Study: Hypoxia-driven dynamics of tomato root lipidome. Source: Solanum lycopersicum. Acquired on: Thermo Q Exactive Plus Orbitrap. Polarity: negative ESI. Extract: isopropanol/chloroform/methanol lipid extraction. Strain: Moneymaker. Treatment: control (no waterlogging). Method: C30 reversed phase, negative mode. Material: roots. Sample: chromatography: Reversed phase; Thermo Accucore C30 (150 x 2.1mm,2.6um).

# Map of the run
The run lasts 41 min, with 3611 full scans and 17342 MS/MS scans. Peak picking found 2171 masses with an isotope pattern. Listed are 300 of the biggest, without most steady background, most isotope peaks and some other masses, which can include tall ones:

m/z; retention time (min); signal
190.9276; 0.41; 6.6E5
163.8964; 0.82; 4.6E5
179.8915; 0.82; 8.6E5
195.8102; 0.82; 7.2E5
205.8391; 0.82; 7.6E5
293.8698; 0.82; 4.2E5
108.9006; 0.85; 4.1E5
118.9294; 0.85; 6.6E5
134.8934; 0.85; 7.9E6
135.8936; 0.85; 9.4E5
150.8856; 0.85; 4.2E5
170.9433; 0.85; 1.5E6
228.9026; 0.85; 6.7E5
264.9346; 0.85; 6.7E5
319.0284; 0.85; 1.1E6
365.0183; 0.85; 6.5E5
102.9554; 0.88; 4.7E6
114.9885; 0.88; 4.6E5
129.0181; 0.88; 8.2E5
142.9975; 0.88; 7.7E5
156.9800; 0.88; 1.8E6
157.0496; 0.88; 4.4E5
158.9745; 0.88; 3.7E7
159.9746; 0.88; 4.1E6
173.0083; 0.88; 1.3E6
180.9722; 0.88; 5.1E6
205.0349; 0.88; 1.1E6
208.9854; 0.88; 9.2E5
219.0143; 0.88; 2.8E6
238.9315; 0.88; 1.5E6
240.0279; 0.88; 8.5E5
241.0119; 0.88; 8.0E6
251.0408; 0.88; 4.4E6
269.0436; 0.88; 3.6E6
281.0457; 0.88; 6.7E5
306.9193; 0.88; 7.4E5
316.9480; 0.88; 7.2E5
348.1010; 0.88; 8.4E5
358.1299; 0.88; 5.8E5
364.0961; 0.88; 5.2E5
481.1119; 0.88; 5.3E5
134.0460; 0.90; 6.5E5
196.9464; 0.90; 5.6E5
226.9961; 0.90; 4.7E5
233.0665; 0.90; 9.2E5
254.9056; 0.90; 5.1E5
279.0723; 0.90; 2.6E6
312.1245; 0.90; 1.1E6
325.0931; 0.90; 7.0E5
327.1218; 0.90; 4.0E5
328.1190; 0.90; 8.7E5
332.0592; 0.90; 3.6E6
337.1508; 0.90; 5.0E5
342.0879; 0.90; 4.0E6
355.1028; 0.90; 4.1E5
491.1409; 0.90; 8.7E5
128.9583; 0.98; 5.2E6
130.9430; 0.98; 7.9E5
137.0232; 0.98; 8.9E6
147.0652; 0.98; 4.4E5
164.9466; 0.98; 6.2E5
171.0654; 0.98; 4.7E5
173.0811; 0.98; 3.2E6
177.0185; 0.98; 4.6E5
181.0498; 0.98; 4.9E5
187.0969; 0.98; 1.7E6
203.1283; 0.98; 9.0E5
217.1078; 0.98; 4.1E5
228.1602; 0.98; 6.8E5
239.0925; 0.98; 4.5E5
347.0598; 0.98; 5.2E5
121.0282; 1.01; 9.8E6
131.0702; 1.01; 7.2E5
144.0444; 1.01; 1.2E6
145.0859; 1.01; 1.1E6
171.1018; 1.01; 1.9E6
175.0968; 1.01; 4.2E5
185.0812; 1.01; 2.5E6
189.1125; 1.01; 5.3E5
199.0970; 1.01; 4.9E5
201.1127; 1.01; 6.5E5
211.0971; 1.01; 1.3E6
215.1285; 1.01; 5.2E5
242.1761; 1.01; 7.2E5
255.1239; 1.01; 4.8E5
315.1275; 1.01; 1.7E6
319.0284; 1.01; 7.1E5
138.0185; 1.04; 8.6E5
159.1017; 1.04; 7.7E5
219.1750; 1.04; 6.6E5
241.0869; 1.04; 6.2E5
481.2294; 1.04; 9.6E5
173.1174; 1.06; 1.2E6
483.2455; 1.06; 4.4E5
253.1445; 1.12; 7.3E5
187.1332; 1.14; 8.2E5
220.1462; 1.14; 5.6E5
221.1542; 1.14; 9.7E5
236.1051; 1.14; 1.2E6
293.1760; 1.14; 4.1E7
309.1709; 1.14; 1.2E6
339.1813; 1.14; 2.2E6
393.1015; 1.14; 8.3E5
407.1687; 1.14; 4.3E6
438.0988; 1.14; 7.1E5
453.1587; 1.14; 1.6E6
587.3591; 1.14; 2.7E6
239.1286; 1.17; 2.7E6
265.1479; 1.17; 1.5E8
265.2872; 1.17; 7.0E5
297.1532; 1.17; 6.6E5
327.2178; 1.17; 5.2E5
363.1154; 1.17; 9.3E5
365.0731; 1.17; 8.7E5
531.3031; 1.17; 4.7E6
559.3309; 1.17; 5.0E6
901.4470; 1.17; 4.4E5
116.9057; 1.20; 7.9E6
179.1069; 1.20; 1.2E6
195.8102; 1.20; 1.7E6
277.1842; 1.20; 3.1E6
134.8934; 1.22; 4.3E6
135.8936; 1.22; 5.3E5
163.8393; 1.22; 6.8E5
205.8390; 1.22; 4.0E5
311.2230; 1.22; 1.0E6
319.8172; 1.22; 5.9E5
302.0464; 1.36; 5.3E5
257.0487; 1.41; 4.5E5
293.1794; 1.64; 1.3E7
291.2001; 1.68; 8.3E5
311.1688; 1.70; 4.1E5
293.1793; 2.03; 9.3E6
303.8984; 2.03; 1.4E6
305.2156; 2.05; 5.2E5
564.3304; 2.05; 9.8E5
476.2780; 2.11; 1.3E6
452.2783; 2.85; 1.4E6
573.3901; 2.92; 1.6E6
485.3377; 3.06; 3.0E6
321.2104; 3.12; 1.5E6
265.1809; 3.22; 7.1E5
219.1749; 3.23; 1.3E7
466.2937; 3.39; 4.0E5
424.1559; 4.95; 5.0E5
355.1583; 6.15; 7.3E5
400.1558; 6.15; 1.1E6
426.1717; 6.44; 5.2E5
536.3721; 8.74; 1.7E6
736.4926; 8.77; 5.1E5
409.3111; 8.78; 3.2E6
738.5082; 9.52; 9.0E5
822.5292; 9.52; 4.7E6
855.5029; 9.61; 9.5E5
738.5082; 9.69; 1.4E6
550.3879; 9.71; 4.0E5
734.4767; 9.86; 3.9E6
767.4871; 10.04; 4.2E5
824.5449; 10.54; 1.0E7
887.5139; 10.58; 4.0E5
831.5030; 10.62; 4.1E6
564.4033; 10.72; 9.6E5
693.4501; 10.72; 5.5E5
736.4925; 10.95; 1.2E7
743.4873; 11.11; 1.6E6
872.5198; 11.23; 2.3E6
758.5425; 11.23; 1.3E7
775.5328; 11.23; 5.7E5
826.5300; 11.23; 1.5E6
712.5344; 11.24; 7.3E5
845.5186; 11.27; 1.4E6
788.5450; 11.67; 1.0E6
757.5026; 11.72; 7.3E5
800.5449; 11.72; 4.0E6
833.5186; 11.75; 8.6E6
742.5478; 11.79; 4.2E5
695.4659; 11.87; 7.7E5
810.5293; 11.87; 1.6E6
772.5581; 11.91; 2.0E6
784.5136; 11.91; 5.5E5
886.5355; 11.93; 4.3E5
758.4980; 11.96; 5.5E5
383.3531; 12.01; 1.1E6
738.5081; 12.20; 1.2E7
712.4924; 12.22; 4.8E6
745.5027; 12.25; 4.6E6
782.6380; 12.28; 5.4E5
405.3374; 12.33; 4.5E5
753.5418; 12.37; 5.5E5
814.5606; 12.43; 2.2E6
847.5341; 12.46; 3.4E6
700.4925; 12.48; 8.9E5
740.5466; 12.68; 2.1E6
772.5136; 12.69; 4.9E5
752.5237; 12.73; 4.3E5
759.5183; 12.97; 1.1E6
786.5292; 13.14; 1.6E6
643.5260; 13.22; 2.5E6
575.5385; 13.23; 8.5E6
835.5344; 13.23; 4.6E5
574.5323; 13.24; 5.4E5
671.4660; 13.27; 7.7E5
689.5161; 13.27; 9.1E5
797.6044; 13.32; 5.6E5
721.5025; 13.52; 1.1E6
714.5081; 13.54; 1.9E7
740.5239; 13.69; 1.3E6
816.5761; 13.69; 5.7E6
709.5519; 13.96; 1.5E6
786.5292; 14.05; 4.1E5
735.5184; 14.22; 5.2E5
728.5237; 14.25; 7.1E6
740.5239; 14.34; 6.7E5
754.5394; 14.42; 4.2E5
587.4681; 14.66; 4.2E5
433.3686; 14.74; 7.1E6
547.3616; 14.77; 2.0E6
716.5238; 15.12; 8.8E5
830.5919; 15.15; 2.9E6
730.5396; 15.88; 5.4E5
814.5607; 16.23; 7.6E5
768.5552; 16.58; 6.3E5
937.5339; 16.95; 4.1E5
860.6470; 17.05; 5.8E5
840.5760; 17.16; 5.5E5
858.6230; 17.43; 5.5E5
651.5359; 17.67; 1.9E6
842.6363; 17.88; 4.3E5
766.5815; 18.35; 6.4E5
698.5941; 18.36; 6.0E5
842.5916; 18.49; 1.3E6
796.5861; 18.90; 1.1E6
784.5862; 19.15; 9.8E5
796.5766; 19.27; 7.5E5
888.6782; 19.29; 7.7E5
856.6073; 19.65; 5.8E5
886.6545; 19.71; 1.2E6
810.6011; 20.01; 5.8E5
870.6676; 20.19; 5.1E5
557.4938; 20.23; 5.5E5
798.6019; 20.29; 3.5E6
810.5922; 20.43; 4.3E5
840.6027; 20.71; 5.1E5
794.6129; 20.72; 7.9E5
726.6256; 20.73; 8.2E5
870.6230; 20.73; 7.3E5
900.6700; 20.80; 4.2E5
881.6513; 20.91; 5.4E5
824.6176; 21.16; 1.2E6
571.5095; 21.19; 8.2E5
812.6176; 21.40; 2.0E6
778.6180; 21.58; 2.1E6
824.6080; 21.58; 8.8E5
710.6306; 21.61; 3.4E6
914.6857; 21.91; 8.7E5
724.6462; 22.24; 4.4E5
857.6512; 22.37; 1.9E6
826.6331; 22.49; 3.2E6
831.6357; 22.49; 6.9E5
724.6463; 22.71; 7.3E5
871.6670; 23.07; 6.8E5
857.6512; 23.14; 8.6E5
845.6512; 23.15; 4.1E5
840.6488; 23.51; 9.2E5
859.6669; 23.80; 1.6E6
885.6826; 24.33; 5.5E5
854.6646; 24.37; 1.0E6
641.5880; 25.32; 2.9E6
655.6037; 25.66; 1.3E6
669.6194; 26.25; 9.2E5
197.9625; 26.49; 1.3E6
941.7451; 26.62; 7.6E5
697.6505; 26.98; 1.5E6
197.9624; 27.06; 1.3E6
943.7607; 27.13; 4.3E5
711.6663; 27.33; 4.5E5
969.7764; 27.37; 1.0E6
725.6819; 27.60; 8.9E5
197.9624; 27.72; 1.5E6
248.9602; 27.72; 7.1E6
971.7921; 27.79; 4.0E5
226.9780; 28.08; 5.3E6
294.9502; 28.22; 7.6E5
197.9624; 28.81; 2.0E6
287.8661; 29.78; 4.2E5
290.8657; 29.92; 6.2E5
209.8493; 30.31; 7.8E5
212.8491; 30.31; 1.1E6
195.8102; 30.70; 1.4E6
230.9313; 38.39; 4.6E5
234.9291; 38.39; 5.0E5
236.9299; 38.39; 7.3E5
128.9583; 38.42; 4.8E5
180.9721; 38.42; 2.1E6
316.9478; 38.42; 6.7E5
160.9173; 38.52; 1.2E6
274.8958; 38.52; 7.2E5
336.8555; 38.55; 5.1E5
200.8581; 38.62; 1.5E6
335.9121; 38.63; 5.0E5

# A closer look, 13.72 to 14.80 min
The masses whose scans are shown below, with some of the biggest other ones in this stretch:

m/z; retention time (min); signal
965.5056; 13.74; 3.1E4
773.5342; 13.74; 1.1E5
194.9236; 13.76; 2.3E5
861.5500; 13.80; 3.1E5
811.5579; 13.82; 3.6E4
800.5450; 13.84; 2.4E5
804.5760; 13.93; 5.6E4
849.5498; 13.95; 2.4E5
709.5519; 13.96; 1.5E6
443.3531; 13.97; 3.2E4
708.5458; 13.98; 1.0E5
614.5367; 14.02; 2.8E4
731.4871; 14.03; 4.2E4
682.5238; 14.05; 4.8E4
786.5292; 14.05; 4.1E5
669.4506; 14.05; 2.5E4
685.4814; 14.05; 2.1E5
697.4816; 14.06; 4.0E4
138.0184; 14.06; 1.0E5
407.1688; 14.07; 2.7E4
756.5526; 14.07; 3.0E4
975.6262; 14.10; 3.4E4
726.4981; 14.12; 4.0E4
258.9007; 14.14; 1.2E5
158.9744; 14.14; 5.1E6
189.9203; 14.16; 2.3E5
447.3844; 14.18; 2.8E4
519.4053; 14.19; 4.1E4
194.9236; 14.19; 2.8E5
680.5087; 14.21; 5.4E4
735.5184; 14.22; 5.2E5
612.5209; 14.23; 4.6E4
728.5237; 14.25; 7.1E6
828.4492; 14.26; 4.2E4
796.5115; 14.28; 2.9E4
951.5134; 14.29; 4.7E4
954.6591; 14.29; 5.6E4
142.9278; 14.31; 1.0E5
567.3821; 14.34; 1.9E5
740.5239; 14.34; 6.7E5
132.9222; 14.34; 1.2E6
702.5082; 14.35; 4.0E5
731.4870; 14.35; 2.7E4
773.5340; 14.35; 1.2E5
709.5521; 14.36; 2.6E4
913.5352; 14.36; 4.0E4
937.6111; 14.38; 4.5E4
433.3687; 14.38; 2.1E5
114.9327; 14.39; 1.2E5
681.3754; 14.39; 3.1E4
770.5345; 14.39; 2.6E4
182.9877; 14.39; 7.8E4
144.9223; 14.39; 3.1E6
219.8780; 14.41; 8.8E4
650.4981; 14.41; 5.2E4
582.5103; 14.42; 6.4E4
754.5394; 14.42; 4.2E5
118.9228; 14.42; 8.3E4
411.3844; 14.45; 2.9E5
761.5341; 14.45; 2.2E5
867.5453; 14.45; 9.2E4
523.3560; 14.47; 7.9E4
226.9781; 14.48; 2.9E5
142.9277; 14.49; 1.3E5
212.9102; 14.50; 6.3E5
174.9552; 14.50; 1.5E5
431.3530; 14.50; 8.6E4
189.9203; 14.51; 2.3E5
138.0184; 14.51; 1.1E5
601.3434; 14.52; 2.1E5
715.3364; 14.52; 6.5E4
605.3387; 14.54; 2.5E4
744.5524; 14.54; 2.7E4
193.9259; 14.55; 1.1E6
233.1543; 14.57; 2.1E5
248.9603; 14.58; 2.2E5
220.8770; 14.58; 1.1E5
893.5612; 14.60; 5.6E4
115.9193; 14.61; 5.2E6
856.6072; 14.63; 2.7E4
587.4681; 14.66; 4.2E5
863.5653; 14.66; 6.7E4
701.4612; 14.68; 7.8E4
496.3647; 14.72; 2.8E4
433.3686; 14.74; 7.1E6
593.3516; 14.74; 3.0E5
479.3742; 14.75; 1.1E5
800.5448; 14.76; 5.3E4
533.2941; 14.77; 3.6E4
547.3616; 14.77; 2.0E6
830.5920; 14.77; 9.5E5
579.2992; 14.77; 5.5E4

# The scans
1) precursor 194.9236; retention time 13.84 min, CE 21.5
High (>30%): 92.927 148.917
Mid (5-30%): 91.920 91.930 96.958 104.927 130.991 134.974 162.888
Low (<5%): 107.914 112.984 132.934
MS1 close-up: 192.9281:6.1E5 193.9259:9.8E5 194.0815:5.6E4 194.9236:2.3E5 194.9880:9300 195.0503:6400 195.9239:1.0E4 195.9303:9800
Likely inorganic or metal-containing ion.

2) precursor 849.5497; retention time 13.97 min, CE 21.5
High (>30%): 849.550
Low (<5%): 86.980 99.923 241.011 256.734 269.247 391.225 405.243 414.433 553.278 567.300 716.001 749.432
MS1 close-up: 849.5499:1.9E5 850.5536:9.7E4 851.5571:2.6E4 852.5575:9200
Likely the lipid PI 35:1 (C44H83O13P, [M-H]-).
Peak formulas, by exact mass: 241.011 = C6H10O8P- | 269.247 = C17H33O2- | 391.225 = C19H36O6P- | 405.243 = C27H33O3- | 553.278 = C25H46O11P- | 849.550 = C44H82O13P- precursor

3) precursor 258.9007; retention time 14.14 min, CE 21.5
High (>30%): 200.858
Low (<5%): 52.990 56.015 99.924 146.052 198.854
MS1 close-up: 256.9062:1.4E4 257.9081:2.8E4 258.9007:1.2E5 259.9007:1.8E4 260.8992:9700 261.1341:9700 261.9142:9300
Likely inorganic or metal-containing ion. This scan alone may not settle the call.

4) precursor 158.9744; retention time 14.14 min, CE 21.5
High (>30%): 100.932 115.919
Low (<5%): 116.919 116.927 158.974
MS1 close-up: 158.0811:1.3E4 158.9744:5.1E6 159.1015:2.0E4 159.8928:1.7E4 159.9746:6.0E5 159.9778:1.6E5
Likely inorganic or metal-containing ion.

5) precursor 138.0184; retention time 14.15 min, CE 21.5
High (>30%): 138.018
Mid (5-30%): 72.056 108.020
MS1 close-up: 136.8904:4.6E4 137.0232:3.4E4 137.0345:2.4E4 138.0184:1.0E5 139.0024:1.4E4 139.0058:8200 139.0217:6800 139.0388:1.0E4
Likely inorganic or metal-containing ion. This scan alone may not settle the call.

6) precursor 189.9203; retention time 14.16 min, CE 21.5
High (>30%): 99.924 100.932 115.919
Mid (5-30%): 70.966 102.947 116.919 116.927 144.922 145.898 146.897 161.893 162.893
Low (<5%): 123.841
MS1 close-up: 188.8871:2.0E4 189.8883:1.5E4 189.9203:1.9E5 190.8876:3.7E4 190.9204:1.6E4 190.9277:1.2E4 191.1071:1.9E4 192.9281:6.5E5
Likely inorganic or metal-containing ion.

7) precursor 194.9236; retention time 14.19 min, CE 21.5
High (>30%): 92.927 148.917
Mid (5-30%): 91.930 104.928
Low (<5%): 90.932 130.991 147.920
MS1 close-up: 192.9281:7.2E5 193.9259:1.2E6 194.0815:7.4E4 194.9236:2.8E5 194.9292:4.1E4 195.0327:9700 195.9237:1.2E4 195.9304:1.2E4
Likely inorganic or metal-containing ion.

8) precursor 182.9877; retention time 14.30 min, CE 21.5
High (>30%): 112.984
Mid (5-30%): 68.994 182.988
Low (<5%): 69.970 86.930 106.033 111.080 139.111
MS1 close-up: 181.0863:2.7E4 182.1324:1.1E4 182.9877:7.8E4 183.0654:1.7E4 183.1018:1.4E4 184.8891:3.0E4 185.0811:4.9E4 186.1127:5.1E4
Likely inorganic or metal-containing ion. This scan alone may not settle the call.

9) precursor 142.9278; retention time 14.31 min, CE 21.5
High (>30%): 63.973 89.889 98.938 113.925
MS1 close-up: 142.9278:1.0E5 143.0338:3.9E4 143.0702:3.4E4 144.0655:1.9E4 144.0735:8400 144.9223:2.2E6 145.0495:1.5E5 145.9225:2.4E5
Likely inorganic or metal-containing ion.

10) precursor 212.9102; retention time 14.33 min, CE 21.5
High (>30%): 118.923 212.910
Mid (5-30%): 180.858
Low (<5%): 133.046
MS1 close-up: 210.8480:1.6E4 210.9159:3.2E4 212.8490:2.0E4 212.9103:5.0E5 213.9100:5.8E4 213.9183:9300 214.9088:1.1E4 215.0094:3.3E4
Likely inorganic or metal-containing ion. This scan alone may not settle the call.

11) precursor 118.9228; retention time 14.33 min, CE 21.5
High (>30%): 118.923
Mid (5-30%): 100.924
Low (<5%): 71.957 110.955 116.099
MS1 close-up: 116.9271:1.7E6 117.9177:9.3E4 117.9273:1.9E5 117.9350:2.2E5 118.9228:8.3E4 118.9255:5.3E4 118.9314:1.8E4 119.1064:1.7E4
Likely inorganic or metal-containing ion. The spectrum may be mixed.

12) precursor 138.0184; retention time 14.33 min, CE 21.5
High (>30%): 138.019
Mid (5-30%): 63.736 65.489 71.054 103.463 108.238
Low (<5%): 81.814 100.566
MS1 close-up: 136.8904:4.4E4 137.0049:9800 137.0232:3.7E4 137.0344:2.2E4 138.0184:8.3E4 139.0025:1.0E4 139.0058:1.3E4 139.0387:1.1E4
Likely inorganic or metal-containing ion. This scan alone may not settle the call.

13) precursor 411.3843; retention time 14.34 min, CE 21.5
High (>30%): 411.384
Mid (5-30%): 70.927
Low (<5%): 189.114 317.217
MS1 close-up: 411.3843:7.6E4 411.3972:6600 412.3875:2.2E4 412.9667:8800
Ion formula probably C26H51O3-. This scan alone may not settle the call.

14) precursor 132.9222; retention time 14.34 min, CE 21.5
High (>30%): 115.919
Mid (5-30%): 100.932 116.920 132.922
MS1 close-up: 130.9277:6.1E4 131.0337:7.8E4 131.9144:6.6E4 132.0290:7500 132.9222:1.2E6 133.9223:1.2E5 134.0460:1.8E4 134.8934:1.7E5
Likely inorganic or metal-containing ion. This scan alone may not settle the call.

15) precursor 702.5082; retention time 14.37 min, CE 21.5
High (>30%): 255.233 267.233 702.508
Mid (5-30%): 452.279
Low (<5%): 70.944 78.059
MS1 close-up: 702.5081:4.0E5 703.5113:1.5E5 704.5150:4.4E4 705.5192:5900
Ion C38H73NO8P-, likely [M-H]- of C38H74NO8P; structure open. Likely class: Glycerophospholipids.
Peak formulas, by exact mass: 255.233 = C16H31O2- | 267.233 = C17H31O2- | 452.279 = C21H43NO7P- | 702.508 = C38H73NO8P- precursor

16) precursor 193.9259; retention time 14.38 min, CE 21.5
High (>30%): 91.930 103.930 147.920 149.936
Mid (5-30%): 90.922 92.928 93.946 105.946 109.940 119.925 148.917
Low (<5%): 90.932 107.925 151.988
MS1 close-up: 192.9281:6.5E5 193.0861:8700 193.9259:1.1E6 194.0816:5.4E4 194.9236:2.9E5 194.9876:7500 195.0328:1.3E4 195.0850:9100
Likely inorganic or metal-containing ion.

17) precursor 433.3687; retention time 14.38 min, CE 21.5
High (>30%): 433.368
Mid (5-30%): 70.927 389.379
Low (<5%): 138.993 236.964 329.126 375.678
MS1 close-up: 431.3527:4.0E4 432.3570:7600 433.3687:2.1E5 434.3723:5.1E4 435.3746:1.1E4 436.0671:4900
Ion formula C28H49O3-; adduct and structure open.

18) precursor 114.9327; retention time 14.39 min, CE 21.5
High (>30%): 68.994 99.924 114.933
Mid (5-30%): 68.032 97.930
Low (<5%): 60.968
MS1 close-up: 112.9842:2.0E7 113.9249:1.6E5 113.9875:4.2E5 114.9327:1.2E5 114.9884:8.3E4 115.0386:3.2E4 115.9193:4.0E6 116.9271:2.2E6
Likely inorganic or metal-containing ion. This scan alone may not settle the call.

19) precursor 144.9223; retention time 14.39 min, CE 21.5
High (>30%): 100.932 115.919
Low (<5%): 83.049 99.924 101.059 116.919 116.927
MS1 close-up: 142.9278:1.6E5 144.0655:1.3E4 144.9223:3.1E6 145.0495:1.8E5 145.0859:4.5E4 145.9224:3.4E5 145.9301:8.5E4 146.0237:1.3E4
Likely inorganic or metal-containing ion.

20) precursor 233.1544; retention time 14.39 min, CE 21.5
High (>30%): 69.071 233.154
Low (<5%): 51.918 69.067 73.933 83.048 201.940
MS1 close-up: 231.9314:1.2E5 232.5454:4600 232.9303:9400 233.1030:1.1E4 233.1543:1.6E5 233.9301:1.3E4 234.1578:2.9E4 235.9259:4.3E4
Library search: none. Candidate ion formulas, none certain: C15H21O2- 0.41.

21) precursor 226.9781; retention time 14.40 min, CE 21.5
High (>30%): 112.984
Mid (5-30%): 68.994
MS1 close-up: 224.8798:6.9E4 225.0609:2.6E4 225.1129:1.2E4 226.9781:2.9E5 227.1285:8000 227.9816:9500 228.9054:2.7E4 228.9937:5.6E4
Likely inorganic or metal-containing ion.

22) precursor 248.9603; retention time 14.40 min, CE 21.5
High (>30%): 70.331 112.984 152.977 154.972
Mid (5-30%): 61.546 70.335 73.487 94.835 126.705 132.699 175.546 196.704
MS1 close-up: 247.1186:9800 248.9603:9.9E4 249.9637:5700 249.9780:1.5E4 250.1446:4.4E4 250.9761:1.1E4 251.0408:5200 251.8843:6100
Likely inorganic or metal-containing ion.

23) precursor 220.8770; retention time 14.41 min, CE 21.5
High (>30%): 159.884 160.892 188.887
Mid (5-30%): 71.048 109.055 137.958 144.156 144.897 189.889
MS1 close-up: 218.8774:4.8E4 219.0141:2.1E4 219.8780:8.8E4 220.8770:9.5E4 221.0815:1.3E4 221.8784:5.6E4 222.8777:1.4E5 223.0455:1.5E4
Likely inorganic or metal-containing ion.

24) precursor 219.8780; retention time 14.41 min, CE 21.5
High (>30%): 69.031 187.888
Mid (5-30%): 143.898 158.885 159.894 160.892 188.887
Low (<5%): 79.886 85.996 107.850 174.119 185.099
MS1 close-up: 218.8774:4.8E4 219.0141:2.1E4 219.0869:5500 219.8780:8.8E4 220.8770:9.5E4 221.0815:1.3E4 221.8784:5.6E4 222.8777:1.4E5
Likely inorganic or metal-containing ion. This scan alone may not settle the call.

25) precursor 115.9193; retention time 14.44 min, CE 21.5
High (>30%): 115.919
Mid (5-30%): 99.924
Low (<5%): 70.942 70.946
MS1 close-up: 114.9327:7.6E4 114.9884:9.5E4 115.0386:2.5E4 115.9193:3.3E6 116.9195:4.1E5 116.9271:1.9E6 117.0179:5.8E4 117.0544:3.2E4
Likely inorganic or metal-containing ion. This scan alone may not settle the call.

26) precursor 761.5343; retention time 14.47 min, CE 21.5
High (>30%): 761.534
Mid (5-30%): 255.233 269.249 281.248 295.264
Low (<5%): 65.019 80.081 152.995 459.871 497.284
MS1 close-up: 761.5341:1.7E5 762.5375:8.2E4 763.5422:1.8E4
Fragments are those of a phosphatidylglycerol (or its isomer BMP). Mass fits PG 35:1, C41H79O10P, as [M-H]-. Sum composition; the individual chains are not resolved.
Peak formulas, by exact mass: 255.233 = C16H31O2- | 269.249 = C17H33O2- | 281.248 = C18H33O2- | 295.264 = C19H35O2- | 761.534 = C41H78O10P- precursor

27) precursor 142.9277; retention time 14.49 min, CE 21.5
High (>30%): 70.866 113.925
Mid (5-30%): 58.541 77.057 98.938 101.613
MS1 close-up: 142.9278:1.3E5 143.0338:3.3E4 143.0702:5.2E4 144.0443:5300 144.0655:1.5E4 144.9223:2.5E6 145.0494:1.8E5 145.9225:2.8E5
Likely inorganic or metal-containing ion. This scan alone may not settle the call.

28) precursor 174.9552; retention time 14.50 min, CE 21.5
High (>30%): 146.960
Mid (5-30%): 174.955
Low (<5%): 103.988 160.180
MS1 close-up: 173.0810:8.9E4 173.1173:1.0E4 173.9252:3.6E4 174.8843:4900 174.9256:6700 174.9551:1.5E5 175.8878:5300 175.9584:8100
Likely inorganic or metal-containing ion. This scan alone may not settle the call.

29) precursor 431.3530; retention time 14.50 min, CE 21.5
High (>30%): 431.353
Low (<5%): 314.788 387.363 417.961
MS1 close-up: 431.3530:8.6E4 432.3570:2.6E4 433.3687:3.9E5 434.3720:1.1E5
Ion formula C28H47O3-; adduct and structure open.
Ranked candidates for C28H48O3 [M-H]-: CC(C)CCCC(C)C1CCC2C3CCC4CCC(O)C(C(=O)O)C4(C)C3CCC12C: 0.05 | 2-tert-butyl-2-(4-hydroxyphenyl)octadecanoic acid, CCCCCCCCCCCCCCCCC(C(=O)O)(c1ccc(O)cc1)C(C)(C)C: 0.03 | CC(C)CCCC(C)C1CCC2C3CCC4C(C(=O)O)C(O)CCC4(C)C3CCC12C (in silico): 0.03 | other: 0.89
Peak formulas, by exact mass: 387.363 = C27H47O- (CO2 lost) | 431.353 = C28H47O3- precursor

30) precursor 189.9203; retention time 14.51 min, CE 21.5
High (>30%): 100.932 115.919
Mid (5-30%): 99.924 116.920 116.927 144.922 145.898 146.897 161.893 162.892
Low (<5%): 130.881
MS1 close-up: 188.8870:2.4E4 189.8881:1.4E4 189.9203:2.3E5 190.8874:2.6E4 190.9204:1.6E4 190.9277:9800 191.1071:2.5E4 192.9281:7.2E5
Likely inorganic or metal-containing ion.

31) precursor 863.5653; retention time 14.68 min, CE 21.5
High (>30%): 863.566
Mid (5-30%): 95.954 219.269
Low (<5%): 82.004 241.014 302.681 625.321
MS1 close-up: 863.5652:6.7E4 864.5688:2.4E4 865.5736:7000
Ion formula probably C45H84O13P-.

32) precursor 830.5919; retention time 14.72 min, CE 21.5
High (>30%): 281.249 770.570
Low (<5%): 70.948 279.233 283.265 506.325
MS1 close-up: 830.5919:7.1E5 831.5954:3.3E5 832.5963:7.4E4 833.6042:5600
[M+HCOO]- of PC 18:1_18:1, C44H84NO8P (rule-based lipid annotation).
Peak formulas, by exact mass: 281.249 = C18H33O2- | 506.325 = C25H49NO7P- | 770.570 = C43H81NO8P- (C2H4O2 lost)

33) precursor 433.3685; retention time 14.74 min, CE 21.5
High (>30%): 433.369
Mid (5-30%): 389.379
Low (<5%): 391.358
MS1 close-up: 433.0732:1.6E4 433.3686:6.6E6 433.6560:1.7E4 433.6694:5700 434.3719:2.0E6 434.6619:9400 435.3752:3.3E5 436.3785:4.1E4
Ion C28H49O3-, likely [M-H]- of C28H50O3; structure open. Likely class: Pyrans.
Ranked candidates for C28H50O3 [M-H]-: 4-hydroxy-6-tricosylpyran-2-one, CCCCCCCCCCCCCCCCCCCCCCCc1cc(O)cc(=O)o1: 0.49 | other: 0.51
Peak formulas, by exact mass: 389.379 = C27H49O- (CO2 lost) | 391.358 = C26H47O2- (C2H2O lost) | 433.369 = C28H49O3- precursor

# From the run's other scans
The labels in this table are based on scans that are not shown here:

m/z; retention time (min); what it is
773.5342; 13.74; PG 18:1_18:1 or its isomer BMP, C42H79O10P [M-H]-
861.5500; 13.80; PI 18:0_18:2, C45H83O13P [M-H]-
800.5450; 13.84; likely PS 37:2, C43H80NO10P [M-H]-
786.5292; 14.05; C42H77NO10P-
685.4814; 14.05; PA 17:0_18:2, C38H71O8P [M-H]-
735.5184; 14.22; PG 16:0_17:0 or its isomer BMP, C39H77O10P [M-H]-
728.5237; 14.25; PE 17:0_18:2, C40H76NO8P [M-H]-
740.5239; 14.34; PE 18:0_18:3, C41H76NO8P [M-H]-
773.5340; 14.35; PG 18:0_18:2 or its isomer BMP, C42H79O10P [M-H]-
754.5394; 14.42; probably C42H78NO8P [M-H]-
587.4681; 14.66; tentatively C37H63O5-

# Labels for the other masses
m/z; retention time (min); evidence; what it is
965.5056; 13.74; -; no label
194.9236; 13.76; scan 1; probably an inorganic or metal-containing ion
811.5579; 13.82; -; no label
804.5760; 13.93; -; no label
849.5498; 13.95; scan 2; likely PI 35:1, C44H83O13P [M-H]-
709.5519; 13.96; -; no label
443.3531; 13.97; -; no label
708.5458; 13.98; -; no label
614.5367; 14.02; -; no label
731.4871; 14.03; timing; probably [M+HCOO]- of the molecule that gives 685.4814 (PA 17:0_18:2)
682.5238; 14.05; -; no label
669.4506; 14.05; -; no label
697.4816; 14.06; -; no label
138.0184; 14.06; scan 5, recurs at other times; probably an inorganic or metal-containing ion (perhaps background, or a peak's tail)
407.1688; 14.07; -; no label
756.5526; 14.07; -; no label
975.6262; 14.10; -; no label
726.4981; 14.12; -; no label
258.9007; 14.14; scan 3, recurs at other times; probably an inorganic or metal-containing ion (perhaps background, or a peak's tail)
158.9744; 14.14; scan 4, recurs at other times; probably an inorganic or metal-containing ion (perhaps background, or a peak's tail)
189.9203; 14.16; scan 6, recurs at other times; probably an inorganic or metal-containing ion (perhaps background, or a peak's tail)
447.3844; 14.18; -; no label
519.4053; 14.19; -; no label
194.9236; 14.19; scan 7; probably an inorganic or metal-containing ion
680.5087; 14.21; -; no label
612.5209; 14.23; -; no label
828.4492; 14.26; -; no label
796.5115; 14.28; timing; probably [M-H+HCOONa]- of the molecule that gives 728.5237 (PE 17:0_18:2)
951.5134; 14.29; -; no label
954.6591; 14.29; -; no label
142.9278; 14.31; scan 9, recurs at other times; probably an inorganic or metal-containing ion (perhaps background, or a peak's tail)
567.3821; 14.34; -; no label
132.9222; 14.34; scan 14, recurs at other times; probably an inorganic or metal-containing ion (perhaps background, or a peak's tail)
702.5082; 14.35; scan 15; probably C38H74NO8P [M-H]-
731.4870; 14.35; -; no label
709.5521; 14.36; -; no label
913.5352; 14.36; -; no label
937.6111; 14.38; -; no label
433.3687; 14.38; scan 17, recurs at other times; probably C28H49O3- (perhaps background, or a peak's tail)
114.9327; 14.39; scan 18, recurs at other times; probably an inorganic or metal-containing ion (perhaps background, or a peak's tail)
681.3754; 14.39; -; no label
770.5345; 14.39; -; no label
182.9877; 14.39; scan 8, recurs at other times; probably an inorganic or metal-containing ion (perhaps background, or a peak's tail)
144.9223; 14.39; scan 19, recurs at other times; probably an inorganic or metal-containing ion (perhaps background, or a peak's tail)
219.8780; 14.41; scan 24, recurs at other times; probably an inorganic or metal-containing ion (perhaps background, or a peak's tail)
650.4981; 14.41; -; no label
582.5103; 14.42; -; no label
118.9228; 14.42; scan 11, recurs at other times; probably an inorganic or metal-containing ion (perhaps background, or a peak's tail)
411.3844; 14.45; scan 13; tentatively C26H51O3-
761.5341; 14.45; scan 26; PG 35:1 or its isomer BMP, C41H79O10P [M-H]-
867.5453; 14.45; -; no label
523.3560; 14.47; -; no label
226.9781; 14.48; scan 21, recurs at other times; probably an inorganic or metal-containing ion (perhaps background, or a peak's tail)
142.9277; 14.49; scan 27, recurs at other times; probably an inorganic or metal-containing ion (perhaps background, or a peak's tail)
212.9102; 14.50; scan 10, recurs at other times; probably an inorganic or metal-containing ion (perhaps background, or a peak's tail)
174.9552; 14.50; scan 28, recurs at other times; probably an inorganic or metal-containing ion (perhaps background, or a peak's tail)
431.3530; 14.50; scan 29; C28H47O3-
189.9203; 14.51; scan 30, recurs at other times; probably an inorganic or metal-containing ion (perhaps background, or a peak's tail)
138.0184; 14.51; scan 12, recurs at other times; probably an inorganic or metal-containing ion (perhaps background, or a peak's tail)
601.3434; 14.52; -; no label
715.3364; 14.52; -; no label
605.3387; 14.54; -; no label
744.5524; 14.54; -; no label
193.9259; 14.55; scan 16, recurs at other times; probably an inorganic or metal-containing ion (perhaps background, or a peak's tail)
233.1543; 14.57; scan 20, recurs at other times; no label (perhaps background, or a peak's tail)
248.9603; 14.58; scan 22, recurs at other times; probably an inorganic or metal-containing ion (perhaps background, or a peak's tail)
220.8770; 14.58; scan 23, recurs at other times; probably an inorganic or metal-containing ion (perhaps background, or a peak's tail)
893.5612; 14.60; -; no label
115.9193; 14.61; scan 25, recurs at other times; probably an inorganic or metal-containing ion (perhaps background, or a peak's tail)
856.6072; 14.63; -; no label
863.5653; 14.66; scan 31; tentatively C45H84O13P-
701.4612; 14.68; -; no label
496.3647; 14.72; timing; probably [M+NO3]- of the molecule that gives 433.3686 (C28H50O3)
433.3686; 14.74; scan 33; probably C28H50O3 [M-H]-
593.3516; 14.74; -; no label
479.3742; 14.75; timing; probably [M+HCOO]- of the molecule that gives 433.3686 (C28H50O3)
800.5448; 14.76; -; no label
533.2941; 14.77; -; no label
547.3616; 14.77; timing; probably [M+CF3COO]- of the molecule that gives 433.3686 (C28H50O3)
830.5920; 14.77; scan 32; PC 18:1_18:1, C44H84NO8P [M+HCOO]-
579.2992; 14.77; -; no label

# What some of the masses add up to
- At 14.05 min, 2 masses probably come from one molecule, PA 17:0_18:2 (C38H71O8P): 685.4814 [M-H]- and 731.4871 [M+HCOO]-.
- At 14.25 min, 2 masses probably come from one molecule, PE 17:0_18:2 (C40H76NO8P): 728.5237 [M-H]- and 796.5115 [M-H+HCOONa]-.
- At 14.74 min, 4 masses probably come from one molecule, C28H50O3: 433.3686 [M-H]-, 479.3742 [M+HCOO]-, 496.3647 [M+NO3]- and 547.3616 [M+CF3COO]-.